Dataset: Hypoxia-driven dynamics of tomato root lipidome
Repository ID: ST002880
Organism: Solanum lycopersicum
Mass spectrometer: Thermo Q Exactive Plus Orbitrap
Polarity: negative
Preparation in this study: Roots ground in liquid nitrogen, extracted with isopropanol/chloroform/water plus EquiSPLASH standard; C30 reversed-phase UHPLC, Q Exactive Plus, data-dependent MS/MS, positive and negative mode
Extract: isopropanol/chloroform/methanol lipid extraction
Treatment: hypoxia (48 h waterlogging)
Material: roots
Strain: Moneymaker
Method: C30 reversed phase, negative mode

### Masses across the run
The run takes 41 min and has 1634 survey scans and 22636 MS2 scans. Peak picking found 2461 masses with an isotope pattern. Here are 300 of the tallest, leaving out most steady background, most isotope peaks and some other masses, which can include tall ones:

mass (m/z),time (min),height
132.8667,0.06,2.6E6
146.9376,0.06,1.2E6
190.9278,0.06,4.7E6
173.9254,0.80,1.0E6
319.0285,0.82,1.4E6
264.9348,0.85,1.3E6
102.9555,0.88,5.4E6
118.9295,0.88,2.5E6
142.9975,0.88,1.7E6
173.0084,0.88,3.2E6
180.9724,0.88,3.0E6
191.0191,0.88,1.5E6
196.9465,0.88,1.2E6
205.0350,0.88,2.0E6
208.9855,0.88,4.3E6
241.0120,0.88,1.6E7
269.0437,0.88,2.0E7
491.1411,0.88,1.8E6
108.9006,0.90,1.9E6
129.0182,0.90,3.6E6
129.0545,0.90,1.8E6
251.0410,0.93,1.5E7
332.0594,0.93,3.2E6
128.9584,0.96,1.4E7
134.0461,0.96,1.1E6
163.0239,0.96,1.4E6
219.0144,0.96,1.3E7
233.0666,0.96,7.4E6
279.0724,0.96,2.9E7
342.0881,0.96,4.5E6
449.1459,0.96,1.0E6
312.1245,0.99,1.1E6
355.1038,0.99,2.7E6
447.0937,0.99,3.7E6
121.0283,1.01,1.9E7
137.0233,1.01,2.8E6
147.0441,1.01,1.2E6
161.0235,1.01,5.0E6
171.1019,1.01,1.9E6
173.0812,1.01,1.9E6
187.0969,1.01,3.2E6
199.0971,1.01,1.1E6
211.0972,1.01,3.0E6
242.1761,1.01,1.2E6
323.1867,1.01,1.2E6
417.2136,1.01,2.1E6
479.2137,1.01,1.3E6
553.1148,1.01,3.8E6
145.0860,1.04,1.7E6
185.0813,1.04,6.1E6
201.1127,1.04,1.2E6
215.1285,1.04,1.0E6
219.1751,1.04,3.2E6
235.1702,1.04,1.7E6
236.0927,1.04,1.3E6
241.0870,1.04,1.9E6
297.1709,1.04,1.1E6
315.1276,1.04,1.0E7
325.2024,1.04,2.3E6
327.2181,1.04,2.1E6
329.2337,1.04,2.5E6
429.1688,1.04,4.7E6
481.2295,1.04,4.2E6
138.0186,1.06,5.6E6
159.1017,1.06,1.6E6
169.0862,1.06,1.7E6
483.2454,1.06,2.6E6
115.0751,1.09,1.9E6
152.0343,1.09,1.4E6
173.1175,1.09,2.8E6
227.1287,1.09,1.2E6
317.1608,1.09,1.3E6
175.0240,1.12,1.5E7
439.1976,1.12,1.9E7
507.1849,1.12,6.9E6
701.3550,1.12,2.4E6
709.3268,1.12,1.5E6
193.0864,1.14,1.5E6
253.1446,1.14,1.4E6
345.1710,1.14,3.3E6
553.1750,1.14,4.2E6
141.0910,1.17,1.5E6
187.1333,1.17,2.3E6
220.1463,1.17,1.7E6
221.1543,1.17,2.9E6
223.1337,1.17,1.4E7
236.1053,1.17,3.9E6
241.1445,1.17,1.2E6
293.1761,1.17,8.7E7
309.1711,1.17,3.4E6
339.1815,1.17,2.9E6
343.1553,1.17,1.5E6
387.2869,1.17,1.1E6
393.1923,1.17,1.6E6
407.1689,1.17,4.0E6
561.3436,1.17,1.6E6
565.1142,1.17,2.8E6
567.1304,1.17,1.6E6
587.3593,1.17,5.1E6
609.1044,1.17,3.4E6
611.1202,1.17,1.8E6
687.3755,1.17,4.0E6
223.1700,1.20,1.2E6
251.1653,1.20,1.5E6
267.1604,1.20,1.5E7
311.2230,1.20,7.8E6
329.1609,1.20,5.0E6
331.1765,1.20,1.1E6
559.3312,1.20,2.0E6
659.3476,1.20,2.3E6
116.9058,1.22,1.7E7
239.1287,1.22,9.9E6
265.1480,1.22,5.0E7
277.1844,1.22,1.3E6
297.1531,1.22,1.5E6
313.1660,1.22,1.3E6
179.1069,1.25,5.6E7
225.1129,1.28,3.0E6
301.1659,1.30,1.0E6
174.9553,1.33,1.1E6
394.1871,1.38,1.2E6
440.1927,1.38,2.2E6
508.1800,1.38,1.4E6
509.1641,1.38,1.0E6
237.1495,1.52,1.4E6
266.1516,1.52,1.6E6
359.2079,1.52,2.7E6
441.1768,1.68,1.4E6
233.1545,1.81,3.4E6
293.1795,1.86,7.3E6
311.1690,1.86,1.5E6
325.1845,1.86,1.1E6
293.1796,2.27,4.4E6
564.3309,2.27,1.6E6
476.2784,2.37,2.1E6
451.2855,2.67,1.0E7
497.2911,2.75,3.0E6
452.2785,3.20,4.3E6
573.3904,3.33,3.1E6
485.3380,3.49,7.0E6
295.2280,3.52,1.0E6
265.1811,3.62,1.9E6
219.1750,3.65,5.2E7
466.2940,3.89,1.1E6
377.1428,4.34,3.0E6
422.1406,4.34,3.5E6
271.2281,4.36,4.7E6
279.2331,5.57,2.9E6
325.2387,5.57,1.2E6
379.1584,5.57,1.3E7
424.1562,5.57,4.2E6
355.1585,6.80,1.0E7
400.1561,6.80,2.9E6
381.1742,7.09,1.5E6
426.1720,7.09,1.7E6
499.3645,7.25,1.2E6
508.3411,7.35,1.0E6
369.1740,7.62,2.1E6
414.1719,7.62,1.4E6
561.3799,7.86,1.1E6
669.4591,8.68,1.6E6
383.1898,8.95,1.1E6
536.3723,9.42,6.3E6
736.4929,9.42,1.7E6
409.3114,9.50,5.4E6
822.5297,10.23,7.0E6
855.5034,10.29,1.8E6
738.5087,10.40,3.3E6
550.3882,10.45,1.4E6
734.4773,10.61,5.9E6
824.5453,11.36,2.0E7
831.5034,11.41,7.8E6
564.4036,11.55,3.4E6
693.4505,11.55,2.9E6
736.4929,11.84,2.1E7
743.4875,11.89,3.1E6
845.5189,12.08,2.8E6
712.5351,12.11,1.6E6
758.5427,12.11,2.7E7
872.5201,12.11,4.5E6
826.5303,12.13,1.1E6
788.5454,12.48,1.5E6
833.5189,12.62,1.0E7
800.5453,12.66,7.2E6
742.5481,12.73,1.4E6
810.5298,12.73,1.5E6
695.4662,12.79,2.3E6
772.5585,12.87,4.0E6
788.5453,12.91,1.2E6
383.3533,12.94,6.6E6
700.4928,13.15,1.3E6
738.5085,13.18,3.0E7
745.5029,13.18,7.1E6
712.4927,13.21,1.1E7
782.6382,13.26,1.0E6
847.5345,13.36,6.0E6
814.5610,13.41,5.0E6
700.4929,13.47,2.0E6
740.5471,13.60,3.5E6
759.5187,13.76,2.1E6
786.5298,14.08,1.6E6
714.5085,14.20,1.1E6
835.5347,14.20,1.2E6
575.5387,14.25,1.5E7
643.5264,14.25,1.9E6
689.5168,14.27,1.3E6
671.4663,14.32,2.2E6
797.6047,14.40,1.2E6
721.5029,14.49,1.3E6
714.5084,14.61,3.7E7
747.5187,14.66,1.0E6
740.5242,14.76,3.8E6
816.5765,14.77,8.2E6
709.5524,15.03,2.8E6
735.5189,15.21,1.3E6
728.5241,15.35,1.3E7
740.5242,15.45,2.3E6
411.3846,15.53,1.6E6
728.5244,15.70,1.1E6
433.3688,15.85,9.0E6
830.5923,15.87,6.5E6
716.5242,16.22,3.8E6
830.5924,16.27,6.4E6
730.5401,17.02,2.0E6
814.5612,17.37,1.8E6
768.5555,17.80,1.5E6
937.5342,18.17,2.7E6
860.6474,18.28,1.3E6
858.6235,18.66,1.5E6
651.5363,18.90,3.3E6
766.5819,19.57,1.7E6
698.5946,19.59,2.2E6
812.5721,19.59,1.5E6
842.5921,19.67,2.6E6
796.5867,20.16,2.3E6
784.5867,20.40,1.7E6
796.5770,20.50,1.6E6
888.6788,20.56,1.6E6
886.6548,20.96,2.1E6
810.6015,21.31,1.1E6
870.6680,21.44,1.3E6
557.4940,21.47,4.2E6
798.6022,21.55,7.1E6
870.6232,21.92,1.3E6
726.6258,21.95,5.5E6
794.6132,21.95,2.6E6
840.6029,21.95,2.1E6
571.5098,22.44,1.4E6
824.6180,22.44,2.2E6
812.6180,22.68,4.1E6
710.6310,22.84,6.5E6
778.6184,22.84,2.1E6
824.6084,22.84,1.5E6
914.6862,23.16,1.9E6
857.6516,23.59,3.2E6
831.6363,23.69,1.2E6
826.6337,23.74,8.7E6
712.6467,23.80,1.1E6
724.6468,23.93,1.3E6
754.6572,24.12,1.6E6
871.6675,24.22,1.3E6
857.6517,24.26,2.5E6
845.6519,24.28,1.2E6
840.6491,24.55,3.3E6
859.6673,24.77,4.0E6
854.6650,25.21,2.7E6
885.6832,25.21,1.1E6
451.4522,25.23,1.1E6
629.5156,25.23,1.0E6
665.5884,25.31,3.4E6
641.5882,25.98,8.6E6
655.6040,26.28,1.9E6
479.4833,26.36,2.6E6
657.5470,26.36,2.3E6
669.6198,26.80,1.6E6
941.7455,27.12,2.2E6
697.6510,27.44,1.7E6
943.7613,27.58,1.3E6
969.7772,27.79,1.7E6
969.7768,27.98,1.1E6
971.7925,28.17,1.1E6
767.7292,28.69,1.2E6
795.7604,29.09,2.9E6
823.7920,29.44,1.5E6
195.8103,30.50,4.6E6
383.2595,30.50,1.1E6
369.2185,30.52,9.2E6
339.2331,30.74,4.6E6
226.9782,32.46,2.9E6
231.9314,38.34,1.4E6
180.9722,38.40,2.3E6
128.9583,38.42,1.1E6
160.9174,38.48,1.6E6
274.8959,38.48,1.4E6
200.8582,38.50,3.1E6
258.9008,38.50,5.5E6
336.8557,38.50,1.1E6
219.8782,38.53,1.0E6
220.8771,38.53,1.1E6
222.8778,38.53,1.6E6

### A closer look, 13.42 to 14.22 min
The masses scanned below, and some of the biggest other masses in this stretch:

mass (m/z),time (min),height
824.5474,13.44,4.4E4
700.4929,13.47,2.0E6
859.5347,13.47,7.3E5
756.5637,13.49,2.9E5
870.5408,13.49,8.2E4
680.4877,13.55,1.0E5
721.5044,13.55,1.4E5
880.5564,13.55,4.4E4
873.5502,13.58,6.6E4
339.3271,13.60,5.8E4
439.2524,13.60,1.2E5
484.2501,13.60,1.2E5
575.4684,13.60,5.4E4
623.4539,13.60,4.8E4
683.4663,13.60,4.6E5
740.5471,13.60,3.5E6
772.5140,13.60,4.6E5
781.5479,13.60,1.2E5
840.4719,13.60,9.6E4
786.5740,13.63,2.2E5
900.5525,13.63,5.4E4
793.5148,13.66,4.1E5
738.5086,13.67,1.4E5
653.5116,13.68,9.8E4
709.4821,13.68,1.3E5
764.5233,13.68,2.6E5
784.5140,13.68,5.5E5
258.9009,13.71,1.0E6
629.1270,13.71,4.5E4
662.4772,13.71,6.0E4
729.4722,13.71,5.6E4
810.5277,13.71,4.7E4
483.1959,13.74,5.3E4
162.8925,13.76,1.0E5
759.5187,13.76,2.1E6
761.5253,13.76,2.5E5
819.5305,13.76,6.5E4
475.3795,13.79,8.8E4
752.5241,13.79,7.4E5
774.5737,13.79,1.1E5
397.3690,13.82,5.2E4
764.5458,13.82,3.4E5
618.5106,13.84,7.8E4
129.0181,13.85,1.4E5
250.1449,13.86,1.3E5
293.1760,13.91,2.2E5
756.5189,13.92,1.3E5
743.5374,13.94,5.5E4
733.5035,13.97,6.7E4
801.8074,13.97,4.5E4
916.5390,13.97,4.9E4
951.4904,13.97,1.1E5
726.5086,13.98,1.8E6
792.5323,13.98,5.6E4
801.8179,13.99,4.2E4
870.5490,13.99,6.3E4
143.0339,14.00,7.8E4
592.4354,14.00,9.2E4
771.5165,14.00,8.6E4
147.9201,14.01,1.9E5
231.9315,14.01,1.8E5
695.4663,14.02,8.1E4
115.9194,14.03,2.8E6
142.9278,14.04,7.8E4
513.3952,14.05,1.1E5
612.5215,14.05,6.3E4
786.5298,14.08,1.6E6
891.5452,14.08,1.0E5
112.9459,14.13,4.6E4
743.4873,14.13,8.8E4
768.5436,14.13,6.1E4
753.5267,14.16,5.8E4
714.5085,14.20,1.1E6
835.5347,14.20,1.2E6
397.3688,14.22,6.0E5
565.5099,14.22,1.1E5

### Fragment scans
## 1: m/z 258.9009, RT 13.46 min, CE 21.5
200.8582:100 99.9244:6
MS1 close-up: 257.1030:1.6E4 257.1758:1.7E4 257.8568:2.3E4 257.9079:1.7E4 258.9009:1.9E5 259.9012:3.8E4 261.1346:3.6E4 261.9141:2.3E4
Likely inorganic or metal-containing ion.

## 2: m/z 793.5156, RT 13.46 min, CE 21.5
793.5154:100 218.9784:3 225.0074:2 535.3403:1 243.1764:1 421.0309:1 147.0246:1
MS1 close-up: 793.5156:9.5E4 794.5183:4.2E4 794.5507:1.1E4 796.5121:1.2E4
sulfoquinovosyldiacylglycerol; SQDG 32:0; C41H78O12S; [M-H]-.
Assigned peaks: m/z 225.0074 C6H9O7S-; m/z 243.1764 C17H23O-; m/z 793.5154 C41H77O12S- (precursor)

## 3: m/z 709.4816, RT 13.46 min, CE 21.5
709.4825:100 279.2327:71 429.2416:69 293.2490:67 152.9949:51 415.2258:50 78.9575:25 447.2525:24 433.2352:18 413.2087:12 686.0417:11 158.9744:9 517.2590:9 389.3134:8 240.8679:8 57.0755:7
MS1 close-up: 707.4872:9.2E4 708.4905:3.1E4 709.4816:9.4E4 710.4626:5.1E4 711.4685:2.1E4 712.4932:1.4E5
Level 3: PA 18:2_19:2 | C40H71O8P | [M-H]-.
Assigned peaks: m/z 152.9949 C3H6O5P-; m/z 279.2327 C18H31O2-; m/z 293.2490 C19H33O2-; m/z 413.2087 C21H34O6P-; m/z 415.2258 C21H36O6P-; m/z 429.2416 C22H38O6P-; m/z 433.2352 C21H38O7P-; m/z 447.2525 C22H40O7P-; m/z 709.4825 C40H70O8P- (precursor)

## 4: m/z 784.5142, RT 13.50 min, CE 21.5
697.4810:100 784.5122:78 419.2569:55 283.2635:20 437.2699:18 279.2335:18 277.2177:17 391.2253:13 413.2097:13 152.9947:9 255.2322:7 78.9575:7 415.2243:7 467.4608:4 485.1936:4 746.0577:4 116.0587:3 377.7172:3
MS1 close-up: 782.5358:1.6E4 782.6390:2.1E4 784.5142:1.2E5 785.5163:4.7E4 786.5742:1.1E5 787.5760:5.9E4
Ion formula C42H75NO10P-; adduct and structure open.
Assigned peaks: m/z 255.2322 C16H31O2-; m/z 277.2177 C18H29O2-; m/z 279.2335 C18H31O2-; m/z 283.2635 C18H35O2-; m/z 391.2253 C19H36O6P-; m/z 413.2097 C21H34O6P-; m/z 415.2243 C21H36O6P-; m/z 419.2569 C21H40O6P-; m/z 437.2699 C24H40NO4P-•; m/z 467.4608 C34H59-; m/z 697.4810 C39H70O8P-; m/z 784.5122 C42H75NO10P- (precursor)

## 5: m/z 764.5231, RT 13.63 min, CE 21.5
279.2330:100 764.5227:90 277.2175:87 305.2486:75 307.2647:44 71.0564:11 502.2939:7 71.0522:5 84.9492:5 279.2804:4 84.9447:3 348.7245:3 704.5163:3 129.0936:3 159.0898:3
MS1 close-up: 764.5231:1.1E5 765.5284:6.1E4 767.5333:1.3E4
C43H75NO8P-; most likely C43H76NO8P as [M-H]-. No structure assigned.
Assigned peaks: m/z 277.2175 C18H29O2-; m/z 279.2330 C18H31O2-; m/z 305.2486 C20H33O2-; m/z 307.2647 C20H35O2-; m/z 502.2939 C25H45NO7P-; m/z 764.5227 C43H75NO8P- (precursor)

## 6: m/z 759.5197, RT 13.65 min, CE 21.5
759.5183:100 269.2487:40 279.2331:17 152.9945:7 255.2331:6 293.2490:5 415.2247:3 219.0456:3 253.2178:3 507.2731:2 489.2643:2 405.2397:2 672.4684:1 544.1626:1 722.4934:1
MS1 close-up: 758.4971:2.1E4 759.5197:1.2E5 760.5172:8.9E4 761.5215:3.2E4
[M-H]- of PG 17:0_18:2, C41H77O10P (rule-based lipid annotation).
Assigned peaks: m/z 253.2178 C16H29O2-; m/z 255.2331 C16H31O2-; m/z 269.2487 C17H33O2-; m/z 279.2331 C18H31O2-; m/z 293.2490 C19H33O2-; m/z 415.2247 C21H36O6P-; m/z 507.2731 C24H44O9P-; m/z 759.5183 C41H76O10P- (precursor)

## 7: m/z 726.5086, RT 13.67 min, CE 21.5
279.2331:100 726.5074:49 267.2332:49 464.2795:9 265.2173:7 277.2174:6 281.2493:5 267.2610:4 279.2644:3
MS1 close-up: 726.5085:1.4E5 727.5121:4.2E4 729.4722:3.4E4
phosphatidylethanolamine; PE 17:1_18:2; C40H74NO8P; [M-H]-.
Assigned peaks: m/z 265.2173 C17H29O2-; m/z 267.2332 C17H31O2-; m/z 277.2174 C18H29O2-; m/z 279.2331 C18H31O2-; m/z 281.2493 C18H33O2-; m/z 464.2795 C22H43NO7P-; m/z 726.5074 C40H73NO8P- (precursor)

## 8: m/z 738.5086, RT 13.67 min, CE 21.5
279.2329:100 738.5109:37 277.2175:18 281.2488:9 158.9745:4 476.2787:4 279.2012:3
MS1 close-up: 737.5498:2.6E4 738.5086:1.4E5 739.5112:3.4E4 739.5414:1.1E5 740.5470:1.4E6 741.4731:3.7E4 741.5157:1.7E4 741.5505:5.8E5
C41H73NO8P-; most likely C41H74NO8P as [M-H]-. No structure assigned.
Assigned peaks: m/z 277.2175 C18H29O2-; m/z 279.2329 C18H31O2-; m/z 281.2488 C18H33O2-; m/z 476.2787 C23H43NO7P-; m/z 738.5109 C41H73NO8P- (precursor)

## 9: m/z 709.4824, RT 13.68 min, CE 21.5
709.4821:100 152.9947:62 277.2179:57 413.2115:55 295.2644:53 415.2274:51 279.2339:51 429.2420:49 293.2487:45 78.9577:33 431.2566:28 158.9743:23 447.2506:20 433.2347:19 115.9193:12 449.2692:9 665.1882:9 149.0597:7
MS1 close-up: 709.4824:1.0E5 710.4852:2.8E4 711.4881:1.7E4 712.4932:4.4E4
Fragments are those of a phosphatidic acid. Mass fits PA 37:4, C40H71O8P, as [M-H]-. Sum composition; the individual chains are not resolved.
Assigned peaks: m/z 277.2179 C18H29O2-; m/z 293.2487 C19H33O2-; m/z 295.2644 C19H35O2-; m/z 429.2420 C22H38O6P-; m/z 431.2566 C22H40O6P-; m/z 447.2506 C22H40O7P-; m/z 709.4821 C40H70O8P- (precursor)

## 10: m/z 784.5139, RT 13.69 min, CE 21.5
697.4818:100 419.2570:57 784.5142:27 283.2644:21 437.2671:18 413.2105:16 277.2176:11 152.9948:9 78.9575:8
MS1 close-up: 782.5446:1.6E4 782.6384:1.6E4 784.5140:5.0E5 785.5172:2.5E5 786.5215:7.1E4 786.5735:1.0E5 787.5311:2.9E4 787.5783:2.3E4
Lipid: PS 18:0_18:3 (C42H76NO10P, [M-H]-).
Assigned peaks: m/z 277.2176 C18H29O2-; m/z 283.2644 C18H35O2-; m/z 413.2105 C21H34O6P-; m/z 419.2570 C21H40O6P-; m/z 437.2671 C21H42O7P-; m/z 697.4818 C39H70O8P-; m/z 784.5142 C42H75NO10P- (precursor)

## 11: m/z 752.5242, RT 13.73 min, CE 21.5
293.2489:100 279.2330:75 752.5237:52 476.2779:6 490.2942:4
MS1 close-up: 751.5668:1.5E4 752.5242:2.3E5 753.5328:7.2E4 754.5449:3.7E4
[M-H]- of PE 18:2_19:2, C42H76NO8P (rule-based lipid annotation).
Assigned peaks: m/z 279.2330 C18H31O2-; m/z 293.2489 C19H33O2-; m/z 476.2779 C23H43NO7P-; m/z 752.5237 C42H75NO8P- (precursor)

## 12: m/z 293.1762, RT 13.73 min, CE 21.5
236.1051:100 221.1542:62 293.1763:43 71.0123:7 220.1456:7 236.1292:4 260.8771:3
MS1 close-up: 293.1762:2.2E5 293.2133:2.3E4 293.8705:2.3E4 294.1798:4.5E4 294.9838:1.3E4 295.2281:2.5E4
C17H25O4-; most likely C17H26O4 as [M-H]-. No structure assigned.
Ranked candidates for C17H26O4 [M-H]-: CC(C)(C)C1=CC(O)(CCC(=O)O)C=C(C(C)(C)C)C1=O (0.37); CCOC(=O)C1=CC(O)(C(C)(C)C)C(=O)C(C(C)(C)C)=C1 (0.04); (3,5-ditert-butyl-4-hydroxyphenyl) 3-hydroxypropanoate, CC(C)(C)c1cc(OC(=O)CCO)cc(C(C)(C)C)c1O (0.04); not listed (0.55)
Assigned peaks: m/z 221.1542 C14H21O2-; m/z 236.1051 C13H16O4-•; m/z 293.1763 C17H25O4- (precursor)

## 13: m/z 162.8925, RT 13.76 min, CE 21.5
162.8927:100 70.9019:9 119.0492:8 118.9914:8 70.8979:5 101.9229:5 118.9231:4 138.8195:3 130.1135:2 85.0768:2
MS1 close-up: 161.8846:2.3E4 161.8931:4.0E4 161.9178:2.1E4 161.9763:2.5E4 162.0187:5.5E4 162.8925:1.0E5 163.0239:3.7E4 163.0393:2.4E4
Likely inorganic or metal-containing ion.

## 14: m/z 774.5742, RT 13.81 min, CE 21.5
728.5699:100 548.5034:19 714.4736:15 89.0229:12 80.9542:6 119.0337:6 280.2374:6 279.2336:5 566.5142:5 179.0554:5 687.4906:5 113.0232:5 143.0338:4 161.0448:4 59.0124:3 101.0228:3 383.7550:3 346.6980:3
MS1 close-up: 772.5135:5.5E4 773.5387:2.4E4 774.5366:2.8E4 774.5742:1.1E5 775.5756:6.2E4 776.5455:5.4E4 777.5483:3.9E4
Ion formula C42H80NO11-; adduct and structure open.
Assigned peaks: m/z 179.0554 C6H11O6-; m/z 279.2336 C18H31O2-; m/z 548.5034 C35H66NO3-; m/z 566.5142 C35H68NO4-; m/z 728.5699 C41H78NO9-

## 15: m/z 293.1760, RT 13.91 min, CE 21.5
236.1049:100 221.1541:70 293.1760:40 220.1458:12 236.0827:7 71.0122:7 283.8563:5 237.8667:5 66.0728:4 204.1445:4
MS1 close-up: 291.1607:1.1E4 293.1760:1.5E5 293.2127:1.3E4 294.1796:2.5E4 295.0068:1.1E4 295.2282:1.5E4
C17H25O4-; most likely C17H26O4 as [M-H]-. No structure assigned.
Ranked candidates for C17H26O4 [M-H]-: CC(C)(C)C1=CC(O)(CCC(=O)O)C=C(C(C)(C)C)C1=O (0.37); CCOC(=O)C1=CC(O)(C(C)(C)C)C(=O)C(C(C)(C)C)=C1 (0.04); (3,5-ditert-butyl-4-hydroxyphenyl) 3-hydroxypropanoate, CC(C)(C)c1cc(OC(=O)CCO)cc(C(C)(C)C)c1O (0.04); not listed (0.55)
Assigned peaks: m/z 221.1541 C14H21O2-; m/z 236.1049 C13H16O4-•; m/z 293.1760 C17H25O4- (precursor)

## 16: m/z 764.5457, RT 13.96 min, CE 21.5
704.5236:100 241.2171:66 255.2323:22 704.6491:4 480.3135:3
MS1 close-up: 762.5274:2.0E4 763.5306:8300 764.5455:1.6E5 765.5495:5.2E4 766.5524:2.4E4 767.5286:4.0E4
The fragments point to phosphatidylcholine: PC 15:0_16:0, C39H78NO8P, [M+HCOO]-.
Assigned peaks: m/z 241.2171 C15H29O2-; m/z 255.2323 C16H31O2-; m/z 704.5236 C38H75NO8P-

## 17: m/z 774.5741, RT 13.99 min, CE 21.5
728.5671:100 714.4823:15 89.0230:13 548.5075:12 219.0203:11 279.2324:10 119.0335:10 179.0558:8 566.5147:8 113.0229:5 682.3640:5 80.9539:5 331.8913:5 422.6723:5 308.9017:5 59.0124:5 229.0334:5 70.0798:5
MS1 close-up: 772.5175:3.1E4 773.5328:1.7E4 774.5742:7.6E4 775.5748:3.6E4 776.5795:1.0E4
Ion formula C42H80NO11-; adduct and structure open.
Assigned peaks: m/z 179.0558 C6H11O6-; m/z 279.2324 C18H31O2-; m/z 566.5147 C35H68NO4-; m/z 728.5671 C41H78NO9-

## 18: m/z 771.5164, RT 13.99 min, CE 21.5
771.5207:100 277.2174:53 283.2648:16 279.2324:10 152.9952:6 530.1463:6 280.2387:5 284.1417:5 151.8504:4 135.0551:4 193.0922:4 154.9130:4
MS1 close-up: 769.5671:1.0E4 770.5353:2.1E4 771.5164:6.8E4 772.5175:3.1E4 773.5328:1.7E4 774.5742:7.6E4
Fragments are those of a phosphatidylglycerol (or its isomer BMP). Mass fits PG 18:0_18:3, C42H77O10P, as [M-H]-. Double-bond positions are not determined.
Assigned peaks: m/z 152.9952 C3H6O5P-; m/z 277.2174 C18H29O2-; m/z 279.2324 C18H31O2-; m/z 283.2648 C18H35O2-; m/z 771.5207 C42H76O10P- (precursor)

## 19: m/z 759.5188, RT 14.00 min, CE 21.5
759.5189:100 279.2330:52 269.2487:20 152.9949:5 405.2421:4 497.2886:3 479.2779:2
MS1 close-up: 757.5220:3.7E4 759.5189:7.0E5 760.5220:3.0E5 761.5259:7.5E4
Lipid: PG 17:0_18:2 (C41H77O10P, [M-H]-).
Assigned peaks: m/z 152.9949 C3H6O5P-; m/z 269.2487 C17H33O2-; m/z 279.2330 C18H31O2-; m/z 405.2421 C20H38O6P-; m/z 497.2886 C23H46O9P-; m/z 759.5189 C41H76O10P- (precursor)

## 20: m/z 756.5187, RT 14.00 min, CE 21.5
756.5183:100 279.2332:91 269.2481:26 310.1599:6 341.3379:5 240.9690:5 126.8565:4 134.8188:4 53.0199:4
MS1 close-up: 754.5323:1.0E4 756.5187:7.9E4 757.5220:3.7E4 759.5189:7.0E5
Ion formula probably C41H75NO9P-. Class: Glycerophospholipids.
Assigned peaks: m/z 269.2481 C17H33O2-; m/z 279.2332 C18H31O2-; m/z 310.1599 C23H20N-; m/z 756.5183 C41H75NO9P- (precursor)

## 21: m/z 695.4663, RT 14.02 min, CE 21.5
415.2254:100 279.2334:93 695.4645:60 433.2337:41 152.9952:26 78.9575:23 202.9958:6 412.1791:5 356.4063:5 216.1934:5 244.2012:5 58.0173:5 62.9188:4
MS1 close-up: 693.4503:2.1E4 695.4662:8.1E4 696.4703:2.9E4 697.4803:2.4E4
phosphatidic acid; PA 18:2_18:2; C39H69O8P; [M-H]-. Chain lengths come from the fragments; sn-positions and double-bond positions are open.
Assigned peaks: m/z 152.9952 C3H6O5P-; m/z 202.9958 C3H8O8P-; m/z 279.2334 C18H31O2-; m/z 415.2254 C21H36O6P-; m/z 695.4645 C39H68O8P- (precursor)

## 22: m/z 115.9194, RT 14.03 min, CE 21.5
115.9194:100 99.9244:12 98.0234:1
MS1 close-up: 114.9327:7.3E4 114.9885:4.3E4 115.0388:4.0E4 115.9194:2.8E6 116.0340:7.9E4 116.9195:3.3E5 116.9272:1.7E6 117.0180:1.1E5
Likely inorganic or metal-containing ion.

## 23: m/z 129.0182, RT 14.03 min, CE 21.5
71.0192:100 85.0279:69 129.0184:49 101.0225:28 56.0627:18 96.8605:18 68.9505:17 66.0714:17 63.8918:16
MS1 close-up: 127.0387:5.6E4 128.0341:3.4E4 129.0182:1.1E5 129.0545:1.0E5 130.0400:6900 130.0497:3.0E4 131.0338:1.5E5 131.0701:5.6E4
Losses from the precursor: CO to 101.0225, CO2 to 85.0279.

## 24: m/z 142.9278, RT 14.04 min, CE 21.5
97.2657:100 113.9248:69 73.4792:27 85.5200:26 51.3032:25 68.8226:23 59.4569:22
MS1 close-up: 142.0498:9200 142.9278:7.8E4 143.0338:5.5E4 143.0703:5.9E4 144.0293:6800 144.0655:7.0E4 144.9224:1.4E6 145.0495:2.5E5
Likely inorganic or metal-containing ion. This scan alone may not settle the call. The spectrum may be mixed.

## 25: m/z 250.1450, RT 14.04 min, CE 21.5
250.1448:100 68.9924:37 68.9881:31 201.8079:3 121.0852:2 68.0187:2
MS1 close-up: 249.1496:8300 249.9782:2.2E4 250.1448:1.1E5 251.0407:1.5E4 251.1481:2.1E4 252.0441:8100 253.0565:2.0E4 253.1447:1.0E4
Likely inorganic or metal-containing ion. This scan alone may not settle the call.

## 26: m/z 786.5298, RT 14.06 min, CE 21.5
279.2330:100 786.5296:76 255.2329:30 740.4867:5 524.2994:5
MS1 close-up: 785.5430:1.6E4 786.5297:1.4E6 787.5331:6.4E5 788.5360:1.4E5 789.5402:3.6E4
C42H77NO10P-; most likely C42H78NO10P as [M-H]-. No structure assigned.
Ranked candidates for C42H78NO10P [M-H]-: CCCCCC=CCC=CCCCCCCCC(=O)OC(COC(=O)CCCCCCCCCCCCCCC)COP(=O)(O)OCCNC(C)C(=O)O (0.07); CCCCCC=CCC=CCCCCCCCC(=O)OC(COC(=O)CCCCCCCCCCCCCCC)COP(=O)(O)OCCNC(=O)OCC (in silico) (0.04); not listed (0.89)
Assigned peaks: m/z 255.2329 C16H31O2-; m/z 279.2330 C18H31O2-; m/z 524.2994 C24H47NO9P-; m/z 740.4867 C40H71NO9P-; m/z 786.5296 C42H77NO10P- (precursor)

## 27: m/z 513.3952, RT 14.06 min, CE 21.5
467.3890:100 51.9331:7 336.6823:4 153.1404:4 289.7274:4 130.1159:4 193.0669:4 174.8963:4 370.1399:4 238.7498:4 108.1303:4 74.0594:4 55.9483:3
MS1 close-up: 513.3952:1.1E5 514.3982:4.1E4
Ion formula C33H53O4-; adduct and structure open.
Assigned peaks: m/z 467.3890 C32H51O2-

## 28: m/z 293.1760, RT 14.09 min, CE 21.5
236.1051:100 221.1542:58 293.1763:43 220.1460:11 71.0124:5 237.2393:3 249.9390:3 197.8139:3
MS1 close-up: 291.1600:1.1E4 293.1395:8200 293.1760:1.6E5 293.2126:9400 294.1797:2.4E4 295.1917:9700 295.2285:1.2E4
C17H25O4-; most likely C17H26O4 as [M-H]-. No structure assigned.
Ranked candidates for C17H26O4 [M-H]-: CC(C)(C)C1=CC(O)(CCC(=O)O)C=C(C(C)(C)C)C1=O (0.37); CCOC(=O)C1=CC(O)(C(C)(C)C)C(=O)C(C(C)(C)C)=C1 (0.04); (3,5-ditert-butyl-4-hydroxyphenyl) 3-hydroxypropanoate, CC(C)(C)c1cc(OC(=O)CCO)cc(C(C)(C)C)c1O (0.04); not listed (0.55)
Assigned peaks: m/z 220.1460 C14H20O2-•; m/z 221.1542 C14H21O2-; m/z 236.1051 C13H16O4-•; m/z 293.1763 C17H25O4- (precursor)

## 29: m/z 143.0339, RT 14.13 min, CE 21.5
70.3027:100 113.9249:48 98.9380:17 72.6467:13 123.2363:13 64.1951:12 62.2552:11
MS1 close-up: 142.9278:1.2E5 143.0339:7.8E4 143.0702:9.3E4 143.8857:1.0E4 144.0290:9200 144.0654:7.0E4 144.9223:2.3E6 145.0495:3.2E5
Likely inorganic or metal-containing ion. The spectrum may be mixed.

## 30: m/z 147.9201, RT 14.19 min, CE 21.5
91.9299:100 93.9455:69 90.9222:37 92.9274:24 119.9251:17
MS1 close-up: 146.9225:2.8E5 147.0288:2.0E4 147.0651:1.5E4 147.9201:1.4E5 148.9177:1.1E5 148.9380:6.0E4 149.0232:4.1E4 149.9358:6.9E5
Likely inorganic or metal-containing ion.

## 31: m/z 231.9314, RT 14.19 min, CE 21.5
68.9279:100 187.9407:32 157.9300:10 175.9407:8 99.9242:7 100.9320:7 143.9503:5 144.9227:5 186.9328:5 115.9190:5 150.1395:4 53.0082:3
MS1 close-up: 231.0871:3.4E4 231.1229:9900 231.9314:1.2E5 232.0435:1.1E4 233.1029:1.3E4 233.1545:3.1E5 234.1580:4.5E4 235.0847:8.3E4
Likely inorganic or metal-containing ion.

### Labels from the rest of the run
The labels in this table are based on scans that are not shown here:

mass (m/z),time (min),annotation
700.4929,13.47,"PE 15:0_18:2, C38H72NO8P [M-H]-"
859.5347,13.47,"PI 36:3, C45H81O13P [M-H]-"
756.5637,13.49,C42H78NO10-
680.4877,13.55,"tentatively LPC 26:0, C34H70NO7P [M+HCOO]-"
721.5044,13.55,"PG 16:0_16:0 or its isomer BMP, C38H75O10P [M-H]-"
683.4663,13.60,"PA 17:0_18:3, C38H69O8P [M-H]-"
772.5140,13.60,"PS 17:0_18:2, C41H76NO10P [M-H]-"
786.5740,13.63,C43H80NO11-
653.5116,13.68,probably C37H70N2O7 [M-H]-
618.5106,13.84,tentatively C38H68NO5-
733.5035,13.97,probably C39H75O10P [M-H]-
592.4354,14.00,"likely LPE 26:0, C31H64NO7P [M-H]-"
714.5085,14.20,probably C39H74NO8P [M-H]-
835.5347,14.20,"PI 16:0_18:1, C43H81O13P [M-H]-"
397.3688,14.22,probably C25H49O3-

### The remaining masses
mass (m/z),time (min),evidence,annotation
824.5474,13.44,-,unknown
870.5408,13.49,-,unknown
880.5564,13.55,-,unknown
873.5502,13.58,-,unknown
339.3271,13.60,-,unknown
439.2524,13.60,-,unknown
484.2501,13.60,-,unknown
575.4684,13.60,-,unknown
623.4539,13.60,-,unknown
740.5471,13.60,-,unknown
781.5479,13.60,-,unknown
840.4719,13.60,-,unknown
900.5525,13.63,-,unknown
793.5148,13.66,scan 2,"SQDG 32:0, C41H78O12S [M-H]-"
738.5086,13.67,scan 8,probably C41H74NO8P [M-H]-
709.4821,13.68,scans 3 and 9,"PA 18:2_19:2, C40H71O8P [M-H]-"
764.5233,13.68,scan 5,probably C43H76NO8P [M-H]-
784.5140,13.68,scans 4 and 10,"PS 18:0_18:3, C42H76NO10P [M-H]-"
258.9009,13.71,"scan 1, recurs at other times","probably an inorganic or metal-containing ion (perhaps background, or a peak's tail)"
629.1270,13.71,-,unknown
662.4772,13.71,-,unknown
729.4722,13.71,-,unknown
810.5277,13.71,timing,probably [M+HCOO]- of the molecule that gives 764.5233 (C43H76NO8P)
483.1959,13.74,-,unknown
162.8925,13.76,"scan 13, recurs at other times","probably an inorganic or metal-containing ion (perhaps background, or a peak's tail)"
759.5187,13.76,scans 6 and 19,"PG 17:0_18:2 or its isomer BMP, C41H77O10P [M-H]-"
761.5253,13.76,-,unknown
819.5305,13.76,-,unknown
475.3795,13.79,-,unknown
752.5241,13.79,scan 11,"PE 18:2_19:2, C42H76NO8P [M-H]-"
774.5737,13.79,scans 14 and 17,C42H80NO11-
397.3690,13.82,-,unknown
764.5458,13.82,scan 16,"PC 15:0_16:0, C39H78NO8P [M+HCOO]-"
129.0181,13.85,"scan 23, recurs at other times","unknown (perhaps background, or a peak's tail)"
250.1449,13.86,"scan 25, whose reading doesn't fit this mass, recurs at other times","unknown (perhaps background, or a peak's tail)"
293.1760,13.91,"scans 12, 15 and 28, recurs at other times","probably C17H26O4 [M-H]- (perhaps background, or a peak's tail)"
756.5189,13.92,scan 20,tentatively C41H75NO9P-
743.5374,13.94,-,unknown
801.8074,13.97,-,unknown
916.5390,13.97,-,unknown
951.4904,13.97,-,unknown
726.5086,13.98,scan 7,"PE 17:1_18:2, C40H74NO8P [M-H]-"
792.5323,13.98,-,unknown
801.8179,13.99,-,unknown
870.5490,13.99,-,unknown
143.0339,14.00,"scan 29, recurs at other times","probably an inorganic or metal-containing ion (perhaps background, or a peak's tail)"
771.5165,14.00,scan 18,"PG 18:0_18:3 or its isomer BMP, C42H77O10P [M-H]-"
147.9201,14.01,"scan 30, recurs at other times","probably an inorganic or metal-containing ion (perhaps background, or a peak's tail)"
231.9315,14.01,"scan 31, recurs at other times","probably an inorganic or metal-containing ion (perhaps background, or a peak's tail)"
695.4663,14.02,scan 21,"PA 18:2_18:2, C39H69O8P [M-H]-"
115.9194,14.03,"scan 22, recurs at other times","probably an inorganic or metal-containing ion (perhaps background, or a peak's tail)"
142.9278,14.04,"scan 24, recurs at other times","probably an inorganic or metal-containing ion (perhaps background, or a peak's tail)"
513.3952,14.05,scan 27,C33H53O4-
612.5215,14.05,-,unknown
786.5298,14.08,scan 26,probably C42H78NO10P [M-H]-
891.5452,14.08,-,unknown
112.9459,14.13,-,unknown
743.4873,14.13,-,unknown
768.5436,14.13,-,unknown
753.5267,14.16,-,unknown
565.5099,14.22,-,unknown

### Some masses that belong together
- At 13.68 min, 2 masses probably come from one molecule, C43H76NO8P: 764.5233 [M-H]- and 810.5277 [M+HCOO]-.